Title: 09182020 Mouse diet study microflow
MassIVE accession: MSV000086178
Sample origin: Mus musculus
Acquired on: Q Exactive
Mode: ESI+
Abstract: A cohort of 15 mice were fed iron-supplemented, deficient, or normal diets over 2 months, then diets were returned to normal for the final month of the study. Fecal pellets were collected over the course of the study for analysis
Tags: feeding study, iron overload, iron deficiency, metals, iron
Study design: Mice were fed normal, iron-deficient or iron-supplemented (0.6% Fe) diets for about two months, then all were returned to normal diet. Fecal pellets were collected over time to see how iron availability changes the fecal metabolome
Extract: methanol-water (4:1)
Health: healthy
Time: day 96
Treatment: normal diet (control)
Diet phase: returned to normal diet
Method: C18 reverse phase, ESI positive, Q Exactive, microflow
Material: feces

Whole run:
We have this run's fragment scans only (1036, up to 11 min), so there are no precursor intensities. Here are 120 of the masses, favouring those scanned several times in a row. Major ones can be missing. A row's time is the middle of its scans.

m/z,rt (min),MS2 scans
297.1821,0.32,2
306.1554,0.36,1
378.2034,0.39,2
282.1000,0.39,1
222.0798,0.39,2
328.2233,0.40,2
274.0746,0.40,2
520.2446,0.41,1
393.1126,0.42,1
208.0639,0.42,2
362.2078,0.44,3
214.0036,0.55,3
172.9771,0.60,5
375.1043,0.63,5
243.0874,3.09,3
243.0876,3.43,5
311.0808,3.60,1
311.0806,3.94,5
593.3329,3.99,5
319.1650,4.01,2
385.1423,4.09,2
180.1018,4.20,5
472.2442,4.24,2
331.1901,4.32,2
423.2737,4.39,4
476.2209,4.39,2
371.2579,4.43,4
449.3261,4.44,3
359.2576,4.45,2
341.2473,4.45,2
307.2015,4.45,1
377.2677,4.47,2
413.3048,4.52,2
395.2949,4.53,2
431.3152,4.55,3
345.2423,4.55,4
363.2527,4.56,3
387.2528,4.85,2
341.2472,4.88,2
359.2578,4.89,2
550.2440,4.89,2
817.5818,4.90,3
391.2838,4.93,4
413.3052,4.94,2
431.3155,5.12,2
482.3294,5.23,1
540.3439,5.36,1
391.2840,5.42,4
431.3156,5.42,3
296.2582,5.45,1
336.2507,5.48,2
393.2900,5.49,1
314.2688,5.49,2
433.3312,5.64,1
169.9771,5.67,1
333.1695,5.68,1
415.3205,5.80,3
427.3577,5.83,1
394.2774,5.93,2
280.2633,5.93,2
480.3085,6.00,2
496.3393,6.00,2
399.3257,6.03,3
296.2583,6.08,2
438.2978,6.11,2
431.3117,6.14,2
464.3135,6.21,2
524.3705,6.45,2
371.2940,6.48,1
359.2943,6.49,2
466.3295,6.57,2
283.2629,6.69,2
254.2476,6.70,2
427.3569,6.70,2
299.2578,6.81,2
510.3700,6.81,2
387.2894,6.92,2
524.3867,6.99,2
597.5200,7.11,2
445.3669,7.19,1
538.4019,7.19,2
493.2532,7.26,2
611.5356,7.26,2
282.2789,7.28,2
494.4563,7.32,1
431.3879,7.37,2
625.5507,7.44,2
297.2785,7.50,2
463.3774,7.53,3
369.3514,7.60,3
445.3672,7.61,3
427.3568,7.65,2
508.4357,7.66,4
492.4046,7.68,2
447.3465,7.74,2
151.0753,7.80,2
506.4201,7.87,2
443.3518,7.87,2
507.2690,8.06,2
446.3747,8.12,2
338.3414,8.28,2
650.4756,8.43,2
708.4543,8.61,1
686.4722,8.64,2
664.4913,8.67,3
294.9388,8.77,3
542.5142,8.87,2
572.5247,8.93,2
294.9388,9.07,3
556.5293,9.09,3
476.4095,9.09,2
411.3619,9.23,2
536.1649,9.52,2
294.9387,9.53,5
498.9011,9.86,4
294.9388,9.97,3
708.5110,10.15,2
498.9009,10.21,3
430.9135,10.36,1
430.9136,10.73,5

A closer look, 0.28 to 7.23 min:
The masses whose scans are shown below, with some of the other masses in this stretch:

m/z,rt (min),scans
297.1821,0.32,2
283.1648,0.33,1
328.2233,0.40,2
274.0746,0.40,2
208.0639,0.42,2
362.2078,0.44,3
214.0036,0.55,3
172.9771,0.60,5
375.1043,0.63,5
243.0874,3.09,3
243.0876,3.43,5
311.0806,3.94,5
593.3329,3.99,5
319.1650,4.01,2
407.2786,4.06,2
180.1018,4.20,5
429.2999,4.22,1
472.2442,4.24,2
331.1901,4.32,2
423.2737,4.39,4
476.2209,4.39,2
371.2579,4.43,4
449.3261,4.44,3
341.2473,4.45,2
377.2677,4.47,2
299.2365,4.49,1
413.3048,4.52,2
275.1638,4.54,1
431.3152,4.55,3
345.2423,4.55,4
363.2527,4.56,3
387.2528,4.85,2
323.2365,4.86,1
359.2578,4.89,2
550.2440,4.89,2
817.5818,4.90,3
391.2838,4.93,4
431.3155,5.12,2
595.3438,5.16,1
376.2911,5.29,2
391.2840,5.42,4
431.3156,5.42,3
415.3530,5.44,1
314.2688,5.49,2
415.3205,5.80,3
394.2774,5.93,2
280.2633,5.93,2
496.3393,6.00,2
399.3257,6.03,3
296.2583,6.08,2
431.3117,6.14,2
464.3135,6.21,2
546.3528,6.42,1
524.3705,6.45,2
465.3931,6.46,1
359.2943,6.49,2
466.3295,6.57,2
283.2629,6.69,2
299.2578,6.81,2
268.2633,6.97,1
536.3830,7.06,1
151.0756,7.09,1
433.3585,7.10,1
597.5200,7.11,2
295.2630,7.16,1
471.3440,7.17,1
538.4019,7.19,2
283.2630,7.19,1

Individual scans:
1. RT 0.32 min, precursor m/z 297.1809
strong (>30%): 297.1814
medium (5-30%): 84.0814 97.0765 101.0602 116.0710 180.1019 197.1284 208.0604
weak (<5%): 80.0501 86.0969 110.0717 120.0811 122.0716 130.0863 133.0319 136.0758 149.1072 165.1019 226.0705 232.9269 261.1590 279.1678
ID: C15H25N2O4+; most likely C15H24N2O4 as [M+H]+. No structure assigned.

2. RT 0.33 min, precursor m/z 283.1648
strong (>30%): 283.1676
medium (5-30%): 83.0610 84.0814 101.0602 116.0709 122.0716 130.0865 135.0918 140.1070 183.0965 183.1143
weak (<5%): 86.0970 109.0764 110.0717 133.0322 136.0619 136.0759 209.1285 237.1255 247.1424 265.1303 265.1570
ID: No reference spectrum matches. No confident formula. Fragments with one fitting formula: 140.1070 C8H14NO+, 135.0918 C8H11N2+, 101.0602 C5H9O2+, 84.0814 C5H10N+, 83.0610 C4H7N2+. Often a marker: 84.0814 (lysine or pipecolate immonium); isomers are possible.

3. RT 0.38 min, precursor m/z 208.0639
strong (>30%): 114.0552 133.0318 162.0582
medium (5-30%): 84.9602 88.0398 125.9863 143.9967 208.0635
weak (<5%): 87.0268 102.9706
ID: The ion is C7H14NO4S+. Class: Carboxylic acids and derivatives.

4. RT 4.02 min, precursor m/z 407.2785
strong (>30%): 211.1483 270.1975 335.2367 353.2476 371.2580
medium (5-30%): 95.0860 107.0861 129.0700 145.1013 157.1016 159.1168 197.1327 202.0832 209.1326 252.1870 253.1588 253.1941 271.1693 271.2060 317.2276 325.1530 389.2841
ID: Assigned product ions: 371.2580 C24H35O3+, 353.2476 C24H33O2+, 335.2367 C24H31O+, 271.2060 C19H27O+, 211.1483 C16H19+, 95.0860 C7H11+. The ion is C24H39O5+. Class: Steroids and steroid derivatives.

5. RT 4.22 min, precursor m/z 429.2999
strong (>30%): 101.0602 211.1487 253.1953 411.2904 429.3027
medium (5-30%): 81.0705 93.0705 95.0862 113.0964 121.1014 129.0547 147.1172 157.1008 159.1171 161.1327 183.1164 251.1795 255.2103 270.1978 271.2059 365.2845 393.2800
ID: The ion is C27H41O4+. Class: Steroids and steroid derivatives.

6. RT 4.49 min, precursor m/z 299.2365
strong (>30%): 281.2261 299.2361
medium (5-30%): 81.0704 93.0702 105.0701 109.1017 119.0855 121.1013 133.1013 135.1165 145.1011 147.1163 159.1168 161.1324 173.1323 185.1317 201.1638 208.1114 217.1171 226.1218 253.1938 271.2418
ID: Peaks explained: 281.2261 C21H29+, 121.1013 C9H13+. The ion is C21H31O+.

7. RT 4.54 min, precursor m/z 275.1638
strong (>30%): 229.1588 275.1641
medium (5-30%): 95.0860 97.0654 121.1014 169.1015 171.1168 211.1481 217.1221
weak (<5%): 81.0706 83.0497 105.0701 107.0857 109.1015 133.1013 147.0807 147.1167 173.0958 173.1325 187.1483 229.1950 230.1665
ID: The ion is C17H23O3+.

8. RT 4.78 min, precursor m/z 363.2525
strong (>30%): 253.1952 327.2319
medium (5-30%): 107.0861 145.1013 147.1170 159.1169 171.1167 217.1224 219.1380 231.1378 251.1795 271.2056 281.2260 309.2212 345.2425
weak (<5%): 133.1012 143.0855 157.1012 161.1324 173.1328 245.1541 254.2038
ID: Level 3: related to the [M+H]+ ion of Nor-3k, 7a-COOH, CC(CC(=O)O)C1CCC2C3C(O)CC4CC(=O)CCC4(C)C3CCC12C, with -CH2 (-14.0157 Da). Formula C22H34O4, [M+H]+. The scaffold is a hypothesis.

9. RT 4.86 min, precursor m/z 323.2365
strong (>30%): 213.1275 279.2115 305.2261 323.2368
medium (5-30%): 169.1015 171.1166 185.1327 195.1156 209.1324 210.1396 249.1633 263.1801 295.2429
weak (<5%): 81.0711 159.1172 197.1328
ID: Assigned ions: 305.2261 C23H29+, 279.2115 C21H27+, 213.1275 C15H17O+. Tentative composition C23H31O+.

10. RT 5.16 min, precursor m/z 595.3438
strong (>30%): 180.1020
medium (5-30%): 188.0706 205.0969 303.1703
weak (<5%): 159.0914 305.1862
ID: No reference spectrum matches. Candidate ion formulas, none certain: C27H51N2O12+, score 0.23.

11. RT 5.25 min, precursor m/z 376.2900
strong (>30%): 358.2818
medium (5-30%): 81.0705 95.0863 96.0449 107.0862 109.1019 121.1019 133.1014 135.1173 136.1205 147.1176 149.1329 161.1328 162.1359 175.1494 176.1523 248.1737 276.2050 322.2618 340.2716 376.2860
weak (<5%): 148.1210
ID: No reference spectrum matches. No confident formula. Fragments with one fitting formula: 161.1328 C12H17+, 135.1173 C10H15+, 133.1014 C10H13+, 96.0449 C5H6NO+, 81.0705 C6H9+.

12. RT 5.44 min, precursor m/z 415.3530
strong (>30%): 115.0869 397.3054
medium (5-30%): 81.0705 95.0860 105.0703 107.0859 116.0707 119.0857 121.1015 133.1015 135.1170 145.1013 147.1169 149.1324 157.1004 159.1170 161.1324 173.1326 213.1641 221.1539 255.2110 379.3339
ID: Tentative composition C23H47N2O4+.

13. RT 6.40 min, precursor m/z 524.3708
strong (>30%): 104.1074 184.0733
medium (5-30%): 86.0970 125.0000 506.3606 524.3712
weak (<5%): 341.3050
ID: Fragments are those of a lysophosphatidylcholine. Mass fits LPC 18:0, C26H54NO7P, as [M+H]+.

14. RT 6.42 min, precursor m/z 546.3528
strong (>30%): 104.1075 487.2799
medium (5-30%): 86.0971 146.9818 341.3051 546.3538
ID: Elutes with scan 13, and the two masses fit one molecule, C26H54NO7P, as [M+H]+ there and [M+Na]+ here. The precursor loses C3H9N (trimethylamine) to 487.2799. Characteristic ions: 104.1075 choline. [M+Na]+ of LPC 18:0, C26H54NO7P; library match, given at the level the spectrum supports. Compound class: lysophosphatidylcholine.

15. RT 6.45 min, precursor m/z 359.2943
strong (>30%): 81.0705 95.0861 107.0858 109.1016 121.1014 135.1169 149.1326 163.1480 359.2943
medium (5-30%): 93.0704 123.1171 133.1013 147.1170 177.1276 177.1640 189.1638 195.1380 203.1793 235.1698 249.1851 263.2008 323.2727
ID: The ion is C24H39O2+. Class: Steroids and steroid derivatives.

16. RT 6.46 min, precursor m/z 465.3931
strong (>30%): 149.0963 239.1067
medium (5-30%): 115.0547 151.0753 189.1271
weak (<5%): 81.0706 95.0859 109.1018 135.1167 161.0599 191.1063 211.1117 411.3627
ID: Formula only (level 4): C29H52O4, [M+H]+.

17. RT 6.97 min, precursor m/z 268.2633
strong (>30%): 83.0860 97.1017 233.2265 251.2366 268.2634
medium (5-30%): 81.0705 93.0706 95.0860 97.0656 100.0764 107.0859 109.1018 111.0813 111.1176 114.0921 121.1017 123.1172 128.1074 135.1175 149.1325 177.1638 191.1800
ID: A weak lead: FA 17:1 amide, C17H33NO, [M+H]+.

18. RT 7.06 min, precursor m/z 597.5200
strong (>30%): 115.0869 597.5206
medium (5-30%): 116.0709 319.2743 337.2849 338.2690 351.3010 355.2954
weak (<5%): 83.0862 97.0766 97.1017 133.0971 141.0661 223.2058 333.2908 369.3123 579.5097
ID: Peaks explained: 355.2954 C20H39N2O3+, 337.2849 C20H37N2O2+, 115.0869 C5H11N2O+. C35H69N2O5+; most likely C35H68N2O5 as [M+H]+. No structure assigned. Class: Carboxylic acids and derivatives.
Ranked candidates for C35H68N2O5 [M+H]+:
0.10 CCCCCCCCCCCCC(CC(=O)NC(CCCN)C(=O)O)OC(=O)CCCCCCCCCCCC(C)C (in silico)
0.05 CC(C)CCCCCCCCCCCC(=O)OC(CCCCCCCCCC(C)C)CC(=O)NC(CCCN)C(=O)O (in silico)
0.03 CCCCCCCCCCCCCCC(=O)OC(CCCCCCC)CCCCCCC(=O)NC(CCCN)C(=O)O
0.03 5-amino-2-(9-undecanoyloxynonadecanoylamino)pentanoic acid, CCCCCCCCCCC(=O)OC(CCCCCCCCCC)CCCCCCCC(=O)NC(CCCN)C(=O)O
0.79 other

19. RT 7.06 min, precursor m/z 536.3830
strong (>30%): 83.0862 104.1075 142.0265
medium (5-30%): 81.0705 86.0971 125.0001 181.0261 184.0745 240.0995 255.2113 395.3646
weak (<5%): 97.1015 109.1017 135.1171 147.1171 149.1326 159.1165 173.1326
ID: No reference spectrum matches. No confident formula. Fragments with one fitting formula: 104.1075 C5H14NO+, 86.0971 C5H12N+, 83.0862 C6H11+, 81.0705 C6H9+. Often a marker: 104.1075 (choline); isomers are possible.

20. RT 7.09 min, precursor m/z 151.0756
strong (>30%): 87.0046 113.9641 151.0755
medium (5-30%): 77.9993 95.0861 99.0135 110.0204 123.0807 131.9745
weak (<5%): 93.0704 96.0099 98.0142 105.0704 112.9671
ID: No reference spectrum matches. No confident formula. Neutral losses: CO to 123.0807. Fragments with one fitting formula: 123.0807 C8H11O+, 105.0704 C8H9+, 95.0861 C7H11+.

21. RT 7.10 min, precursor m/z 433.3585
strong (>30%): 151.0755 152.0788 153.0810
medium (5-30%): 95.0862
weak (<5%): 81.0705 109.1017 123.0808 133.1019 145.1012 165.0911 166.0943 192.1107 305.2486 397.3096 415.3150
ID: Tentative composition C28H47O3+. What was isolated is the M+2 isotope of that ion.

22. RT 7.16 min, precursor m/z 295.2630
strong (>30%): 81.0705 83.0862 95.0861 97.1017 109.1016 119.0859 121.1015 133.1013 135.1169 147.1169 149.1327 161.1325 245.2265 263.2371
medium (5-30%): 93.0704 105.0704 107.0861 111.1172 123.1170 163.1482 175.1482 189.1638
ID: C19H35O2+; most likely C19H34O2 as [M+H]+. No structure assigned. Class: Fatty Acyls.

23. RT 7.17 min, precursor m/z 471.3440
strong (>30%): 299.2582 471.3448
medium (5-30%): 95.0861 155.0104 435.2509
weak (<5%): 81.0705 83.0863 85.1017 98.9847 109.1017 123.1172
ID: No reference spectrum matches. Candidate ion formulas, none certain: C28H48NaO4+, score 0.19. Fragments with one fitting formula: 95.0861 C7H11+.

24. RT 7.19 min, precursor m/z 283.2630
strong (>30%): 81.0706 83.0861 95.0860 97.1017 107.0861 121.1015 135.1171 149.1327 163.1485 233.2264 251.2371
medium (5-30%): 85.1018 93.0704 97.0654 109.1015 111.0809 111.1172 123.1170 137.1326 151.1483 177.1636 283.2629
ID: Fragments: 233.2264 C17H29+, 135.1171 C10H15+. The ion is C18H35O2+. Class: Fatty Acyls.

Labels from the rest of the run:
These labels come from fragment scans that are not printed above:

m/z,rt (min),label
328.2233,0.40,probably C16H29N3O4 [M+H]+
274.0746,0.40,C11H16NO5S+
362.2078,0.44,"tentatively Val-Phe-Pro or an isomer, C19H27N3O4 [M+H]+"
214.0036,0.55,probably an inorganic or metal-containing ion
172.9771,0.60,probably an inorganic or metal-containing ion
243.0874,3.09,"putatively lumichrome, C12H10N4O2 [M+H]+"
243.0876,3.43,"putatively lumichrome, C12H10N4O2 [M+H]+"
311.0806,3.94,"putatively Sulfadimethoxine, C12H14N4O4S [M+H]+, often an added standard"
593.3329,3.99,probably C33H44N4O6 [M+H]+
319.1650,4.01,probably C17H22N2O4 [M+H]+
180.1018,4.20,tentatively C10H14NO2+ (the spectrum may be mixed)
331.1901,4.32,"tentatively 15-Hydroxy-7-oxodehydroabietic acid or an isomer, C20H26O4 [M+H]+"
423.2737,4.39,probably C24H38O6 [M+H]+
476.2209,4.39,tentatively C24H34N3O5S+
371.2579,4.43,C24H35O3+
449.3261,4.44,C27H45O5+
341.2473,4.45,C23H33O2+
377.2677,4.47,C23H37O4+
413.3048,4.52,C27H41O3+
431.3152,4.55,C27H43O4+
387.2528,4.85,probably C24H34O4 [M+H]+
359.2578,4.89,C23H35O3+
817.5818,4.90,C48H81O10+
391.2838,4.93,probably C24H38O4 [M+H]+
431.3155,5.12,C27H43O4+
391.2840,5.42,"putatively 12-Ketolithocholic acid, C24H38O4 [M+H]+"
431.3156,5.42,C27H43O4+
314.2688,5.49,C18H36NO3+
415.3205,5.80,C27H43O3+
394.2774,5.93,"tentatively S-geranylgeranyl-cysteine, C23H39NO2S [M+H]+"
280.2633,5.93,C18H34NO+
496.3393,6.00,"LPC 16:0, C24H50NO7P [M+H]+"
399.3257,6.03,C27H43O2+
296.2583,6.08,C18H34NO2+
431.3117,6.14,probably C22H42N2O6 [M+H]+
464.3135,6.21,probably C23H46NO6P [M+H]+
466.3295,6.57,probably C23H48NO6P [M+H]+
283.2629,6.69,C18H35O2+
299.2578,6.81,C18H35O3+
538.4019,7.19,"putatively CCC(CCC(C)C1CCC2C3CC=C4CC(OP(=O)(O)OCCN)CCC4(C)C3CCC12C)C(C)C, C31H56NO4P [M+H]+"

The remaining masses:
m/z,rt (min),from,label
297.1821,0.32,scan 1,probably C15H24N2O4 [M+H]+
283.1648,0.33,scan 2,not assigned
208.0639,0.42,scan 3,C7H14NO4S+
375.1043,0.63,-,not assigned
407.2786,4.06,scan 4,C24H39O5+
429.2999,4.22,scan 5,C27H41O4+
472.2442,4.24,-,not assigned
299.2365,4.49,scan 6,C21H31O+
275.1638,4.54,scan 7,C17H23O3+
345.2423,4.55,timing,probably [M+H-H2O]+ of the molecule that gives 363.2527 (C22H34O4)
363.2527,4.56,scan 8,probably C22H34O4 [M+H]+
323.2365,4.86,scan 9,tentatively C23H31O+
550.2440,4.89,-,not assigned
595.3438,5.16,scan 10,not assigned
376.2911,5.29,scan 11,not assigned
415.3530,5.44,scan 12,tentatively C23H47N2O4+
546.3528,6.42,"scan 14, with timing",probably [M+Na]+ of the molecule that gives 524.3705 (LPC 18:0)
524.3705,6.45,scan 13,"LPC 18:0, C26H54NO7P [M+H]+"
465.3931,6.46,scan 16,probably C29H52O4 [M+H]+
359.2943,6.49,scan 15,C24H39O2+
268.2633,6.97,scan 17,"tentatively FA 17:1 amide, C17H33NO [M+H]+, usually a lab contaminant"
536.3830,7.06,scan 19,not assigned
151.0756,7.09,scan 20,not assigned
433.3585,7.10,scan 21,perhaps an isotope peak of C28H47O3+
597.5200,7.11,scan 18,probably C35H68N2O5 [M+H]+
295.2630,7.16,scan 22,probably C19H34O2 [M+H]+
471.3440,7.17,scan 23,not assigned
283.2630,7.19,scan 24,C18H35O2+

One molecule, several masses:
- At 4.56 min, 2 masses probably come from one molecule, C22H34O4: 363.2527 [M+H]+ and 345.2423 [M+H-H2O]+.
- At 6.45 min, 2 masses probably come from one molecule, LPC 18:0 (C26H54NO7P): 524.3705 [M+H]+ and 546.3528 [M+Na]+.